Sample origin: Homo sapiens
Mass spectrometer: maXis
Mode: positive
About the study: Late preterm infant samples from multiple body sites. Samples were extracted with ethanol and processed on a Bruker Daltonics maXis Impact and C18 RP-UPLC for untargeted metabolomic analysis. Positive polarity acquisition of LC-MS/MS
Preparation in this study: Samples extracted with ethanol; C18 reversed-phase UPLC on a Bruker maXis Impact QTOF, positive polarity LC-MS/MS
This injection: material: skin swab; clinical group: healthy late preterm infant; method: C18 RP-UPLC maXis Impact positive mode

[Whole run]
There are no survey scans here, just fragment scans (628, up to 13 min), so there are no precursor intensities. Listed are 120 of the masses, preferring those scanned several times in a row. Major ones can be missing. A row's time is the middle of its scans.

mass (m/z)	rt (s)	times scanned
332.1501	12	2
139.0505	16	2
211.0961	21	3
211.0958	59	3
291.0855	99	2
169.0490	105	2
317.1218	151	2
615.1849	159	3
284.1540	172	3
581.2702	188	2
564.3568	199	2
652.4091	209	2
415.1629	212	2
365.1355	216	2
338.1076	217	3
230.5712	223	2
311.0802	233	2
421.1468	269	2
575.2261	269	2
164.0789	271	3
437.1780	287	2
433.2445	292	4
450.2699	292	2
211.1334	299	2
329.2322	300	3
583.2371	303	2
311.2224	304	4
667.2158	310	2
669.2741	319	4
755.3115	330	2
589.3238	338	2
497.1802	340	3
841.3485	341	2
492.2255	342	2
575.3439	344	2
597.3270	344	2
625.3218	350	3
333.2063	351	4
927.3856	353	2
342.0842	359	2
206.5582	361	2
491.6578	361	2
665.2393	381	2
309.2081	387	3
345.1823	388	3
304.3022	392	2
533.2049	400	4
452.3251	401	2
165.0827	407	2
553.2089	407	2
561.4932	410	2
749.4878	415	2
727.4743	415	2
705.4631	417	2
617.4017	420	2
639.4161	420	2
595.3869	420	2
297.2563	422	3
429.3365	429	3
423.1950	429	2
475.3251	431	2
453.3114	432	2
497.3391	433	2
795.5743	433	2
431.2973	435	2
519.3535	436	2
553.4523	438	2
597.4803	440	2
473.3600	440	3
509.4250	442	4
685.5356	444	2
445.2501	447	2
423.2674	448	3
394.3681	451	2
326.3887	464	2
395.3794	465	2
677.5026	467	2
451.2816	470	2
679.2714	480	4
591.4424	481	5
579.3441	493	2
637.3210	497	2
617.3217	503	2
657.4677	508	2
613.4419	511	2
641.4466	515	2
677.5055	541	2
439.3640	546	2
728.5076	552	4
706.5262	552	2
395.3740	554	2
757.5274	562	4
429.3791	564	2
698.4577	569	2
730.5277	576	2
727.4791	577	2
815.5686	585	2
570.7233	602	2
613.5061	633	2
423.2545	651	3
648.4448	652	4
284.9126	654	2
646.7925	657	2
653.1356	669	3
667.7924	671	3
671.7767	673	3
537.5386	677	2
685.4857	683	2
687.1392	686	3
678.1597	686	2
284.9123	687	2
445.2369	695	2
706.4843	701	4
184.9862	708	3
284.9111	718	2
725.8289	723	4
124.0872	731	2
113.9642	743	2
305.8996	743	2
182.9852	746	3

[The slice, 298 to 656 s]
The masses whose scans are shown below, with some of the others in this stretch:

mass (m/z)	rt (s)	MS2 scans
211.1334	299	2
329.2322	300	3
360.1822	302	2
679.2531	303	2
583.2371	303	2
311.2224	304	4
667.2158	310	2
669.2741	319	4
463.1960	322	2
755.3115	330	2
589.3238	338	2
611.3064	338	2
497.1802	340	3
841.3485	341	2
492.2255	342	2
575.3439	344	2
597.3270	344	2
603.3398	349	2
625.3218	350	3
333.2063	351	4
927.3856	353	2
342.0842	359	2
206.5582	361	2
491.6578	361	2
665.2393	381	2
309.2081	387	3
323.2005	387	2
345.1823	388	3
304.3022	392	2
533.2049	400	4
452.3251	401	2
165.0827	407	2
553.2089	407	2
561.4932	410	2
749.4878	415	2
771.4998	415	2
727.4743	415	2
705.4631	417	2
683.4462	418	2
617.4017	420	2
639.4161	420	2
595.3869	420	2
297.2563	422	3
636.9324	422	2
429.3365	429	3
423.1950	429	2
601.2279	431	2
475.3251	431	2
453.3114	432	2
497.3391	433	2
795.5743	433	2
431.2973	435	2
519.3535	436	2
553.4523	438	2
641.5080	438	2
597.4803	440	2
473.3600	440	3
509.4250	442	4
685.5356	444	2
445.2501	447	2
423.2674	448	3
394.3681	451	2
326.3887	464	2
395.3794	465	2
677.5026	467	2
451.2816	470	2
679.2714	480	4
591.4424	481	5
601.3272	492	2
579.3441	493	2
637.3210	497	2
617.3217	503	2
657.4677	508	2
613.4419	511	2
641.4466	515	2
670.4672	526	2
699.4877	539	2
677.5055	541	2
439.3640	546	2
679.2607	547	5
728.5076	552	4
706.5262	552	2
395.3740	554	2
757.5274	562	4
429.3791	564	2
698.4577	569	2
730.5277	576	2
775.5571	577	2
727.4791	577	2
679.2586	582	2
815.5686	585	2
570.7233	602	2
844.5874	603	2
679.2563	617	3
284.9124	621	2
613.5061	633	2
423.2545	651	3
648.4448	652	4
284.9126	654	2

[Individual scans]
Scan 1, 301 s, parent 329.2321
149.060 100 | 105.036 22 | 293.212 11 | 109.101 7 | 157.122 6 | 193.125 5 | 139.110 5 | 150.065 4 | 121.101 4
Tentatively the lipid FA 18:2;O3 (C18H32O5, [M+H]+).
Peak formulas, by exact mass: 109.101: C8H13+; 121.101: C9H13+; 139.110: C9H15O+ (C9H18O4 lost); 149.060: C9H9O2+; 157.122: C9H17O2+ (C9H16O3 lost); 293.212: C18H29O3+ (2 H2O lost)

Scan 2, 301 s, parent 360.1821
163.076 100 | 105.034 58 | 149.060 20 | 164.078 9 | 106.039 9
Tentatively Di(propylene glycol) dibenzoate, CC(COCC(C)OC(=O)c1ccccc1)OC(=O)c1ccccc1 (C20H22O5, [M+NH4]+). Likely class: Benzene and substituted derivatives.
Candidates for C20H22O5 [M+NH4]+, with the chance of each: Di(propylene glycol) dibenzoate, CC(COCC(C)OC(=O)c1ccccc1)OC(=O)c1ccccc1, p=0.62; 2-(2-benzoyloxypropoxy)propyl benzoate, CC(COC(=O)c1ccccc1)OCC(C)OC(=O)c1ccccc1, p=0.14; 2-(1-benzoyloxypropan-2-yloxy)propyl benzoate, CC(COC(=O)c1ccccc1)OC(C)COC(=O)c1ccccc1, p=0.06; 3-(3-benzoyloxypropoxy)propyl benzoate, O=C(OCCCOCCCOC(=O)c1ccccc1)c1ccccc1, p=0.04; not listed, p=0.14
Peak formulas, by exact mass: 105.034: C7H5O+; 149.060: C9H9O2+; 163.076: C10H11O2+ (C10H15NO3 lost)

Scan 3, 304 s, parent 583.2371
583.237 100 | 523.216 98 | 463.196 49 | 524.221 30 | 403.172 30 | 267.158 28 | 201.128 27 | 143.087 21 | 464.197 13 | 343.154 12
Tentative composition C26H40NaO13+.
Peak formulas, by exact mass: 143.087: C11H11+; 201.128: C14H17O+; 343.154: C18H24NaO5+; 403.172: C20H28NaO7+ (C6H12O6 lost); 523.216: C24H36NaO11+ (C2H4O2 lost); 583.237: C26H40NaO13+ (precursor)

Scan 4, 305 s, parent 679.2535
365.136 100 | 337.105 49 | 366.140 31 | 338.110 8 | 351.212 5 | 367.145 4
Candidate ion formulas, none certain: C40H39O10+, score 0.19.

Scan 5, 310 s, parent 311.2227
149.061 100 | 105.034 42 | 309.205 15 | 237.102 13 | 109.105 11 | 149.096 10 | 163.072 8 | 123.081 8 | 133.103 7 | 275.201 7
Tentative composition C18H31O4+.
Peak formulas, by exact mass: 105.034: C7H5O+; 123.081: C8H11O+ (C10H20O3 lost); 133.103: C10H13+ (C8H18O4 lost); 149.061: C9H9O2+; 149.096: C10H13O+ (C8H18O3 lost); 275.201: C18H27O2+ (2 H2O lost)

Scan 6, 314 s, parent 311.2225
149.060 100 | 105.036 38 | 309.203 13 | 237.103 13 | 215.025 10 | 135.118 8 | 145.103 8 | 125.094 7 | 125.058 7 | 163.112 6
Tentative composition C18H31O4+.
Peak formulas, by exact mass: 125.058: C7H9O2+ (C11H22O2 lost); 135.118: C10H15+ (C8H16O4 lost); 145.103: C11H13+; 149.060: C9H9O2+; 163.112: C11H15O+ (C7H16O3 lost)

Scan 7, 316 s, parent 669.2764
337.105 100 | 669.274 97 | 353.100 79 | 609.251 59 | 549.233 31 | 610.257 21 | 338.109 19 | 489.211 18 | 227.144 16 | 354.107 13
Tentative composition C30H46NaO15+.
Peak formulas, by exact mass: 227.144: C16H19O+; 489.211: C24H34NaO9+ (C6H12O6 lost); 609.251: C28H42NaO13+ (C2H4O2 lost); 669.274: C30H46NaO15+ (precursor)

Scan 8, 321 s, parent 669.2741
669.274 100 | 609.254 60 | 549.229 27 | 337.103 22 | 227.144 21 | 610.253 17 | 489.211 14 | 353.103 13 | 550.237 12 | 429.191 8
Tentative composition C30H46NaO15+.
Peak formulas, by exact mass: 429.191: C22H30NaO7+; 489.211: C24H34NaO9+ (C6H12O6 lost); 669.274: C30H46NaO15+ (precursor)

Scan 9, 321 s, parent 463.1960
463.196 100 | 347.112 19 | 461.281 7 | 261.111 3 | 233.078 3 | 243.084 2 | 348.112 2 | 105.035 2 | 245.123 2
Tentative composition C22H32NaO9+.
Peak formulas, by exact mass: 105.035: C7H5O+; 233.078: C11H14NaO4+; 347.112: C16H20NaO7+ (C6H12O2 lost); 463.196: C22H32NaO9+ (precursor)

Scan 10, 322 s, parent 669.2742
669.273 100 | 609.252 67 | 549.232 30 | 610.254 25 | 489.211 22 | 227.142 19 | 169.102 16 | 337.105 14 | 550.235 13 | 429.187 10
Ion C30H46NaO15+, likely [M+Na]+ of C30H46O15; structure open. This scan alone may not settle the call.
Peak formulas, by exact mass: 169.102: C13H13+; 429.187: C22H30NaO7+; 489.211: C24H34NaO9+ (C6H12O6 lost); 609.252: C28H42NaO13+ (C2H4O2 lost); 669.273: C30H46NaO15+ (precursor)

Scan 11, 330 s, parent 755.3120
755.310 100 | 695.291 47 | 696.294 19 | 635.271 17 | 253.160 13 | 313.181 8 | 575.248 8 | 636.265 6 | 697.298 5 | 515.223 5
Tentative composition C34H52NaO17+.
Peak formulas, by exact mass: 253.160: C18H21O+; 515.223: C26H36NaO9+; 575.248: C28H40NaO11+ (C6H12O6 lost); 695.291: C32H48NaO15+ (C2H4O2 lost); 755.310: C34H52NaO17+ (precursor)

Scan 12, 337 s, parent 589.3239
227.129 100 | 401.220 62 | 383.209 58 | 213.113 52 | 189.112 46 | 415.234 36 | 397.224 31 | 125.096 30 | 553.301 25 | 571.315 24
Tentative composition C29H49O12+. Another ion of the same compound would help confirm this.
Peak formulas, by exact mass: 125.096: C8H13O+; 189.112: C9H17O4+; 213.113: C11H17O4+; 227.129: C12H19O4+; 383.209: C20H31O7+; 397.224: C21H33O7+ (C8H16O5 lost); 401.220: C20H33O8+ (C9H16O4 lost); 415.234: C21H35O8+ (C8H14O4 lost); 553.301: C29H45O10+ (2 H2O lost); 571.315: C29H47O11+ (H2O lost)

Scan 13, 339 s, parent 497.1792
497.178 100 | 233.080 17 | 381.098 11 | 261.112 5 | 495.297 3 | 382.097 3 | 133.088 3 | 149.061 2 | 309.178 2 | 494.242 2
Ion C25H30NaO9+, likely [M+Na]+ of C25H30O9; structure open. Likely class: Benzene and substituted derivatives.
Peak formulas, by exact mass: 149.061: C9H9O2+; 381.098: C19H18NaO7+ (C6H12O2 lost); 497.178: C25H30NaO9+ (precursor)

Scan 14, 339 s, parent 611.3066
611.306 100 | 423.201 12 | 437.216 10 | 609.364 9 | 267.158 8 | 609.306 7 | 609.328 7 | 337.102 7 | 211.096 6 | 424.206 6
Tentative composition C29H48NaO12+.

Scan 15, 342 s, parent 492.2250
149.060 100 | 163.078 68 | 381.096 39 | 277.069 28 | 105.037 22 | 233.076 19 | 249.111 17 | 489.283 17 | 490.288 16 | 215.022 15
Appears at about the same time as scan 13, and together they fit one molecule, C25H30O9, as [M+Na]+ there and [M+NH4]+ here. The ion is then C25H34NO9+.

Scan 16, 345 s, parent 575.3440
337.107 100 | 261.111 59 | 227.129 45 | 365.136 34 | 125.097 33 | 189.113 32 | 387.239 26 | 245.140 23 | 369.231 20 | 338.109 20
Tentative composition C29H51O11+. This scan alone may not settle the call.
Peak formulas, by exact mass: 125.097: C8H13O+; 189.113: C9H17O4+; 227.129: C12H19O4+; 245.140: C12H21O5+; 261.111: C15H17O4+; 369.231: C20H33O6+; 387.239: C20H35O7+ (C9H16O4 lost)

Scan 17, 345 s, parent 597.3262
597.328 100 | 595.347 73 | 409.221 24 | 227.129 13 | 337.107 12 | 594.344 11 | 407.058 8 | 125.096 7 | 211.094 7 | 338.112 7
Ion formula C29H50NaO11+; adduct and structure open. This scan alone may not settle the call.

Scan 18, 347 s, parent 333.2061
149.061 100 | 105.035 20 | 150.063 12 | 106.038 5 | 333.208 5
Tentative composition C18H30NaO4+. Another ion of the same compound would help confirm this.
Peak formulas, by exact mass: 105.035: C7H5O+; 149.061: C9H9O2+; 333.208: C18H30NaO4+ (precursor)

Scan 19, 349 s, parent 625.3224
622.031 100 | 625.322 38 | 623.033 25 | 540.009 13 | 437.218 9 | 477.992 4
Tentative composition C30H50NaO12+. This scan alone may not settle the call. Much of the strong signal is not assigned to this ion.

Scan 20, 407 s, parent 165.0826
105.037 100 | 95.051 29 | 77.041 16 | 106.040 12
Tentative composition C10H11O2+. What was isolated is the M+2 isotope of that ion.

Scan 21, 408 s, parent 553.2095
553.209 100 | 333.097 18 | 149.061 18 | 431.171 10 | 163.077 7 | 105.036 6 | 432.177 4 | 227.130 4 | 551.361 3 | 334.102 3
Ion C28H34NaO10+, likely [M+Na]+ of C28H34O10; structure open.
Candidates for C28H34O10 [M+Na]+, with the chance of each: bis[2-(2-benzoyloxyethoxy)ethyl] hexanedioate, O=C(CCCCC(=O)OCCOCCOC(=O)c1ccccc1)OCCOCCOC(=O)c1ccccc1, p=0.07; O=C(CCC(=O)OCCOCCOC(=O)c1ccccc1)OCCCOCCCOC(=O)c1ccccc1 (in silico), p=0.04; not listed, p=0.89
Peak formulas, by exact mass: 149.061: C9H9O2+; 163.077: C10H11O2+; 227.130: C12H19O4+; 553.209: C28H34NaO10+ (precursor)

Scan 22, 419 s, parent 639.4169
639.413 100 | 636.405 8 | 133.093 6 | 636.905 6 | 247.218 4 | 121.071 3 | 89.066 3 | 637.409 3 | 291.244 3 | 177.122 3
Tentative composition C33H60NaO10+. This scan alone may not settle the call.

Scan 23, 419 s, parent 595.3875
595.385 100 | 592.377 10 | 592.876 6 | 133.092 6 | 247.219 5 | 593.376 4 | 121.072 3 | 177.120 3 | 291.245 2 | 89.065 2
Tentative composition C31H56NaO9+. This scan alone may not settle the call.

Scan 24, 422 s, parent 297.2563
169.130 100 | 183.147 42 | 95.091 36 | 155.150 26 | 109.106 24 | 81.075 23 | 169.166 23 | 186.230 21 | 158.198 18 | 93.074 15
Not annotated.

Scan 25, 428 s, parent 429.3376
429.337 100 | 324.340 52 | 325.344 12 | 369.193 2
Candidate ion formulas, none certain: C28H45O3+, score 0.43.

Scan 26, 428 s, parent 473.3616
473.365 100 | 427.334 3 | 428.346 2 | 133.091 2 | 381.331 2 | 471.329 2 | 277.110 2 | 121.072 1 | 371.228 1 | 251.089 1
Tentative composition C30H49O4+. This scan alone may not settle the call.

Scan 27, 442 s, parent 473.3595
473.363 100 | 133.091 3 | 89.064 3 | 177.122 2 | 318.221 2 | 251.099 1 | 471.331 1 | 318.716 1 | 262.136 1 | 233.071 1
Tentative composition C30H49O4+. This scan alone may not settle the call.

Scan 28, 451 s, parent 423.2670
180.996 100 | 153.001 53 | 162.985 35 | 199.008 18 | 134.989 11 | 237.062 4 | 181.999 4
Candidate ion formulas, none certain: C23H39N2O3S+, score 0.14.

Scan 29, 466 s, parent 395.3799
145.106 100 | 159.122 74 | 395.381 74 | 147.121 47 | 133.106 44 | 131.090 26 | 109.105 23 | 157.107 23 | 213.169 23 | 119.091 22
Unassigned.

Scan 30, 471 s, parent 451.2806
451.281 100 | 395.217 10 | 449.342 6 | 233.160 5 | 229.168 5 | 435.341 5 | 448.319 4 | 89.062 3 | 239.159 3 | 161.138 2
Tentative composition C27H40NaO4+. Another ion of the same compound would help confirm this.

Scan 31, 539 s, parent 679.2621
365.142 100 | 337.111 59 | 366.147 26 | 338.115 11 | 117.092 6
Candidate ion formulas, none certain: C33H43O15+, score 0.39.

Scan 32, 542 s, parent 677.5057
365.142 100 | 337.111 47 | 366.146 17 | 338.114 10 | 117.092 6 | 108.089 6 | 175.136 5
Tentative composition C37H70N2NaO7+. This scan alone may not settle the call.

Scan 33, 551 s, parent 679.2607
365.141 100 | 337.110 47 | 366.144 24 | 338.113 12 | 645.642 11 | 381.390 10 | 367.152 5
Candidate ion formulas, none certain: C33H43O15+, score 0.35.

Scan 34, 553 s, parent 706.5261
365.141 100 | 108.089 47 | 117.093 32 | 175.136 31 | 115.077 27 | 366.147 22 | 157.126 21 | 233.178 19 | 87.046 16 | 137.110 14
Fragments with one fitting formula: 117.093 C6H13O2+, 115.077 C6H11O2+.

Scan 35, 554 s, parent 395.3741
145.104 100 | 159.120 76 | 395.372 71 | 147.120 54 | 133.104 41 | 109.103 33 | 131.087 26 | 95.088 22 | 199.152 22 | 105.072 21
Fragments with one fitting formula: 109.103 C8H13+.

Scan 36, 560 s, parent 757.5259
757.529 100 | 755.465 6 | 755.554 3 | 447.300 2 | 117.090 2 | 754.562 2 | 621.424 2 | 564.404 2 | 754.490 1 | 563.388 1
Tentative composition C42H75N2NaO6P+. Another ion of the same compound would help confirm this.

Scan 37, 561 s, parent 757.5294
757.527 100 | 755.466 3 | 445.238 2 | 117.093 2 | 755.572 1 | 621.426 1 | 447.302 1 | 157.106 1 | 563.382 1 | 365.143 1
Tentative composition C42H75N2NaO6P+. Another ion of the same compound would help confirm this.

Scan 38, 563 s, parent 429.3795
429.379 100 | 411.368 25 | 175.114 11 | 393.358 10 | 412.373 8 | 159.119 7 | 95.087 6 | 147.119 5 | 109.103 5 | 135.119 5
[M+H]+ of C29H48O2; a weak lead is CCC(CCC(C)C1CCC2C3C(=O)C=C4CC(O)CCC4(C)C3CCC12C)C(C)C or something close to it. Likely class: Steroids and steroid derivatives.
Candidates for C29H48O2 [M+H]+, with the chance of each: CCC(CCC(C)C1CCC2C3C(=O)C=C4CC(O)CCC4(C)C3CCC12C)C(C)C, p=0.35; CCC(CCC(C)C1CCC2C3C(C=O)=C4CC(O)CCC4(C)C3CCC12C)C(C)C, p=0.07; Stigmastane-3,6-dione, CCC(CCC(C)C1CCC2C3CC(=O)C4CC(=O)CCC4(C)C3CCC12C)C(C)C, p=0.05; not listed, p=0.53
Peak formulas, by exact mass: 95.087: C7H11+; 109.103: C8H13+; 135.119: C10H15+; 159.119: C12H15+; 175.114: C12H15O+; 411.368: C29H47O+ (H2O lost); 429.379: C29H49O2+ (precursor)

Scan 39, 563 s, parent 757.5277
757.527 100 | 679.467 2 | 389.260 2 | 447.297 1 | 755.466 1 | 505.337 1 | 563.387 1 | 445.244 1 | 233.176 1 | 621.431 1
Tentative composition C42H75N2NaO6P+. Another ion of the same compound would help confirm this.

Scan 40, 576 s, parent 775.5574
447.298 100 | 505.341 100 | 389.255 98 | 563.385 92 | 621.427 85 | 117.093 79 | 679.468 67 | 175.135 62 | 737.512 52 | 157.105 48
No annotation.

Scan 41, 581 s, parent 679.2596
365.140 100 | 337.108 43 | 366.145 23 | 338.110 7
Candidate ion formulas, none certain: C33H43O15+, score 0.45; C31H44NaO15+, score 0.15.

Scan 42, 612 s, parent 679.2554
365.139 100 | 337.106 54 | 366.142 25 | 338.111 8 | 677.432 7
Candidate ion formulas, none certain: C40H39O10+, score 0.12.

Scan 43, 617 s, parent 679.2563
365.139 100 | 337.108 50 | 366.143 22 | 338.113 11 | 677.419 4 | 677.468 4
Candidate ion formulas, none certain: C33H43O15+, score 0.22.

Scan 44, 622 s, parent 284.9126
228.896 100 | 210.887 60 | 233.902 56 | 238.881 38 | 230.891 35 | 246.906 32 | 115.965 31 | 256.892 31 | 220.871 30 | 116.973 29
Reads as inorganic or metal-containing ion.

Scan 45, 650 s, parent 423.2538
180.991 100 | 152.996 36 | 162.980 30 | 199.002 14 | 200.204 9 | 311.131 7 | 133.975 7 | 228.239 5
Tentatively dibutyl 2-dibutoxyphosphorylbutanedioate, CCCCOC(=O)CC(C(=O)OCCCC)P(=O)(OCCCC)OCCCC (C20H39O7P, [M+H]+). This scan alone may not settle the call.
Candidates for C20H39O7P [M+H]+, with the chance of each: dibutyl 2-dibutoxyphosphorylbutanedioate, CCCCOC(=O)CC(C(=O)OCCCC)P(=O)(OCCCC)OCCCC, p=0.58; not listed, p=0.42
Peak formulas, by exact mass: 152.996: C3H6O5P+; 162.980: C4H4O5P+; 180.991: C4H6O6P+

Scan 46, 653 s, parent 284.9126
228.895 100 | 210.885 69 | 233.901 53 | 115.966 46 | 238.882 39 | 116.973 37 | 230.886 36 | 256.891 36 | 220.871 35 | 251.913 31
Reads as inorganic or metal-containing ion.

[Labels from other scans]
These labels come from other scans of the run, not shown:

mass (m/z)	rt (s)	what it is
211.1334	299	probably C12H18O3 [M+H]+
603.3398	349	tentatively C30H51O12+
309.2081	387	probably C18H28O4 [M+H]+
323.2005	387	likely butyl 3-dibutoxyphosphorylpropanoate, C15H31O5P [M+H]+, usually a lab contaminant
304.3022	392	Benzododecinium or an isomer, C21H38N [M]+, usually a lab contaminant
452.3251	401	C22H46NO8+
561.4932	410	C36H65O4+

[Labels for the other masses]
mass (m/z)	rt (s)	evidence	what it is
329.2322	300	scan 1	tentatively FA 18:2;O3, C18H32O5 [M+H]+
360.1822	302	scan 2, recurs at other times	tentatively Di(propylene glycol) dibenzoate, C20H22O5 [M+NH4]+, usually a lab contaminant (perhaps background, or a peak's tail)
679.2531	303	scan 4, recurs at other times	no label (perhaps background, or a peak's tail)
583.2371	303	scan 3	tentatively C26H40NaO13+
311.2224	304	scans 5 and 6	tentatively C18H31O4+
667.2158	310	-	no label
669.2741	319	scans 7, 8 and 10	probably C30H46O15 [M+Na]+
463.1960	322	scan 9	tentatively C22H32NaO9+
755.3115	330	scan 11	tentatively C34H52NaO17+
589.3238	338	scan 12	tentatively C29H49O12+
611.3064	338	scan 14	tentatively C29H48NaO12+
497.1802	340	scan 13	probably C25H30O9 [M+Na]+
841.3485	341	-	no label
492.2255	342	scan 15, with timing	probably [M+NH4]+ of the molecule that gives 497.1802 (C25H30O9)
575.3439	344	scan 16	tentatively C29H51O11+
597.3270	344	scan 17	probably C29H50NaO11+
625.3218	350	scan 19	tentatively C30H50NaO12+ (the spectrum may be mixed)
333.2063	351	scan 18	tentatively C18H30NaO4+
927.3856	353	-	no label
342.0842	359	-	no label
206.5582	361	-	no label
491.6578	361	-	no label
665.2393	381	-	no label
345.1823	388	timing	probably [M+Na]+ of the molecule that gives 323.2005 (likely butyl 3-dibutoxyphosphorylpropanoate), usually a lab contaminant
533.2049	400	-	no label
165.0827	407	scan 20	perhaps an isotope peak of C10H11O2+
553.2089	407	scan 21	probably C28H34O10 [M+Na]+
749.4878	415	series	probably a PEG-type polymer or detergent, in a series 44.026 Da apart in neutral mass
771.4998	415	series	probably a PEG-type polymer or detergent, in a series 44.026 Da apart in neutral mass
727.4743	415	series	probably a PEG-type polymer or detergent, in a series 44.026 Da apart in neutral mass
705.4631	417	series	probably a PEG-type polymer or detergent, in a series 44.026 Da apart in neutral mass
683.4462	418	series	probably a PEG-type polymer or detergent, in a series 44.026 Da apart in neutral mass
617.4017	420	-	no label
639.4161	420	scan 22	tentatively C33H60NaO10+, in a PEG-type series, so probably a contaminant
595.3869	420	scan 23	tentatively C31H56NaO9+, in a PEG-type series, so probably a contaminant
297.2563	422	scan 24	no label
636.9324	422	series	probably a PEG-type polymer or detergent, in a series 44.026 Da apart in neutral mass
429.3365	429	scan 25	no label
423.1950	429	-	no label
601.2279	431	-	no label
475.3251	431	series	probably a PEG-type polymer or detergent, in a series 44.026 Da apart in neutral mass
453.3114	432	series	probably a PEG-type polymer or detergent, in a series 44.026 Da apart in neutral mass
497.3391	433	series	probably a PEG-type polymer or detergent, in a series 44.026 Da apart in neutral mass
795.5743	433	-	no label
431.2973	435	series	probably a PEG-type polymer or detergent, in a series 44.026 Da apart in neutral mass
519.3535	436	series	probably a PEG-type polymer or detergent, in a series 44.026 Da apart in neutral mass
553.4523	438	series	probably a PEG-type polymer or detergent, in a series 44.026 Da apart in neutral mass
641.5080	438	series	probably a PEG-type polymer or detergent, in a series 44.026 Da apart in neutral mass
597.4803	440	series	probably a PEG-type polymer or detergent, in a series 44.026 Da apart in neutral mass
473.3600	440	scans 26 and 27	tentatively C30H49O4+
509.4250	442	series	probably a PEG-type polymer or detergent, in a series 44.026 Da apart in neutral mass
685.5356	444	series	probably a PEG-type polymer or detergent, in a series 44.026 Da apart in neutral mass
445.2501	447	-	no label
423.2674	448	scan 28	no label
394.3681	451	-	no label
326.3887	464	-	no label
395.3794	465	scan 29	no label
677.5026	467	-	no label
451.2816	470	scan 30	tentatively C27H40NaO4+
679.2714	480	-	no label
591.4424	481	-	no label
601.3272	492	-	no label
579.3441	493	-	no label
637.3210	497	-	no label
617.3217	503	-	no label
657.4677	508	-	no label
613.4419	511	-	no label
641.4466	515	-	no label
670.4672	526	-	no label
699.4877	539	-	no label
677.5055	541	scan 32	tentatively C37H70N2NaO7+
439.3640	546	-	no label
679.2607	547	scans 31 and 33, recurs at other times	no label (perhaps background, or a peak's tail)
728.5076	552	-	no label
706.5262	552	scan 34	no label
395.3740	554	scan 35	no label
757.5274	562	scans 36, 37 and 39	tentatively C42H75N2NaO6P+
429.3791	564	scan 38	tentatively CCC(CCC(C)C1CCC2C3C(=O)C=C4CC(O)CCC4(C)C3CCC12C)C(C)C or an isomer, C29H48O2 [M+H]+
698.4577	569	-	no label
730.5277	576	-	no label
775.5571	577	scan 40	no label
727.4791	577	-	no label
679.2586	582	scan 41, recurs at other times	no label (perhaps background, or a peak's tail)
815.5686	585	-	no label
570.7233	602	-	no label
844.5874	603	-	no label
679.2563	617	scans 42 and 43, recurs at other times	no label (perhaps background, or a peak's tail)
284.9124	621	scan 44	probably an inorganic or metal-containing ion
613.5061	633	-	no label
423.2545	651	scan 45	tentatively dibutyl 2-dibutoxyphosphorylbutanedioate, C20H39O7P [M+H]+, usually a lab contaminant
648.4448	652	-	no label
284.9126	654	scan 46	probably an inorganic or metal-containing ion

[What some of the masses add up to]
- At 340 s, 2 masses probably come from one molecule, C25H30O9: 497.1802 [M+Na]+ and 492.2255 [M+NH4]+.
- At 387 s, 2 masses probably come from one molecule, likely butyl 3-dibutoxyphosphorylpropanoate (C15H31O5P), usually a lab contaminant: 323.2005 [M+H]+ and 345.1823 [M+Na]+.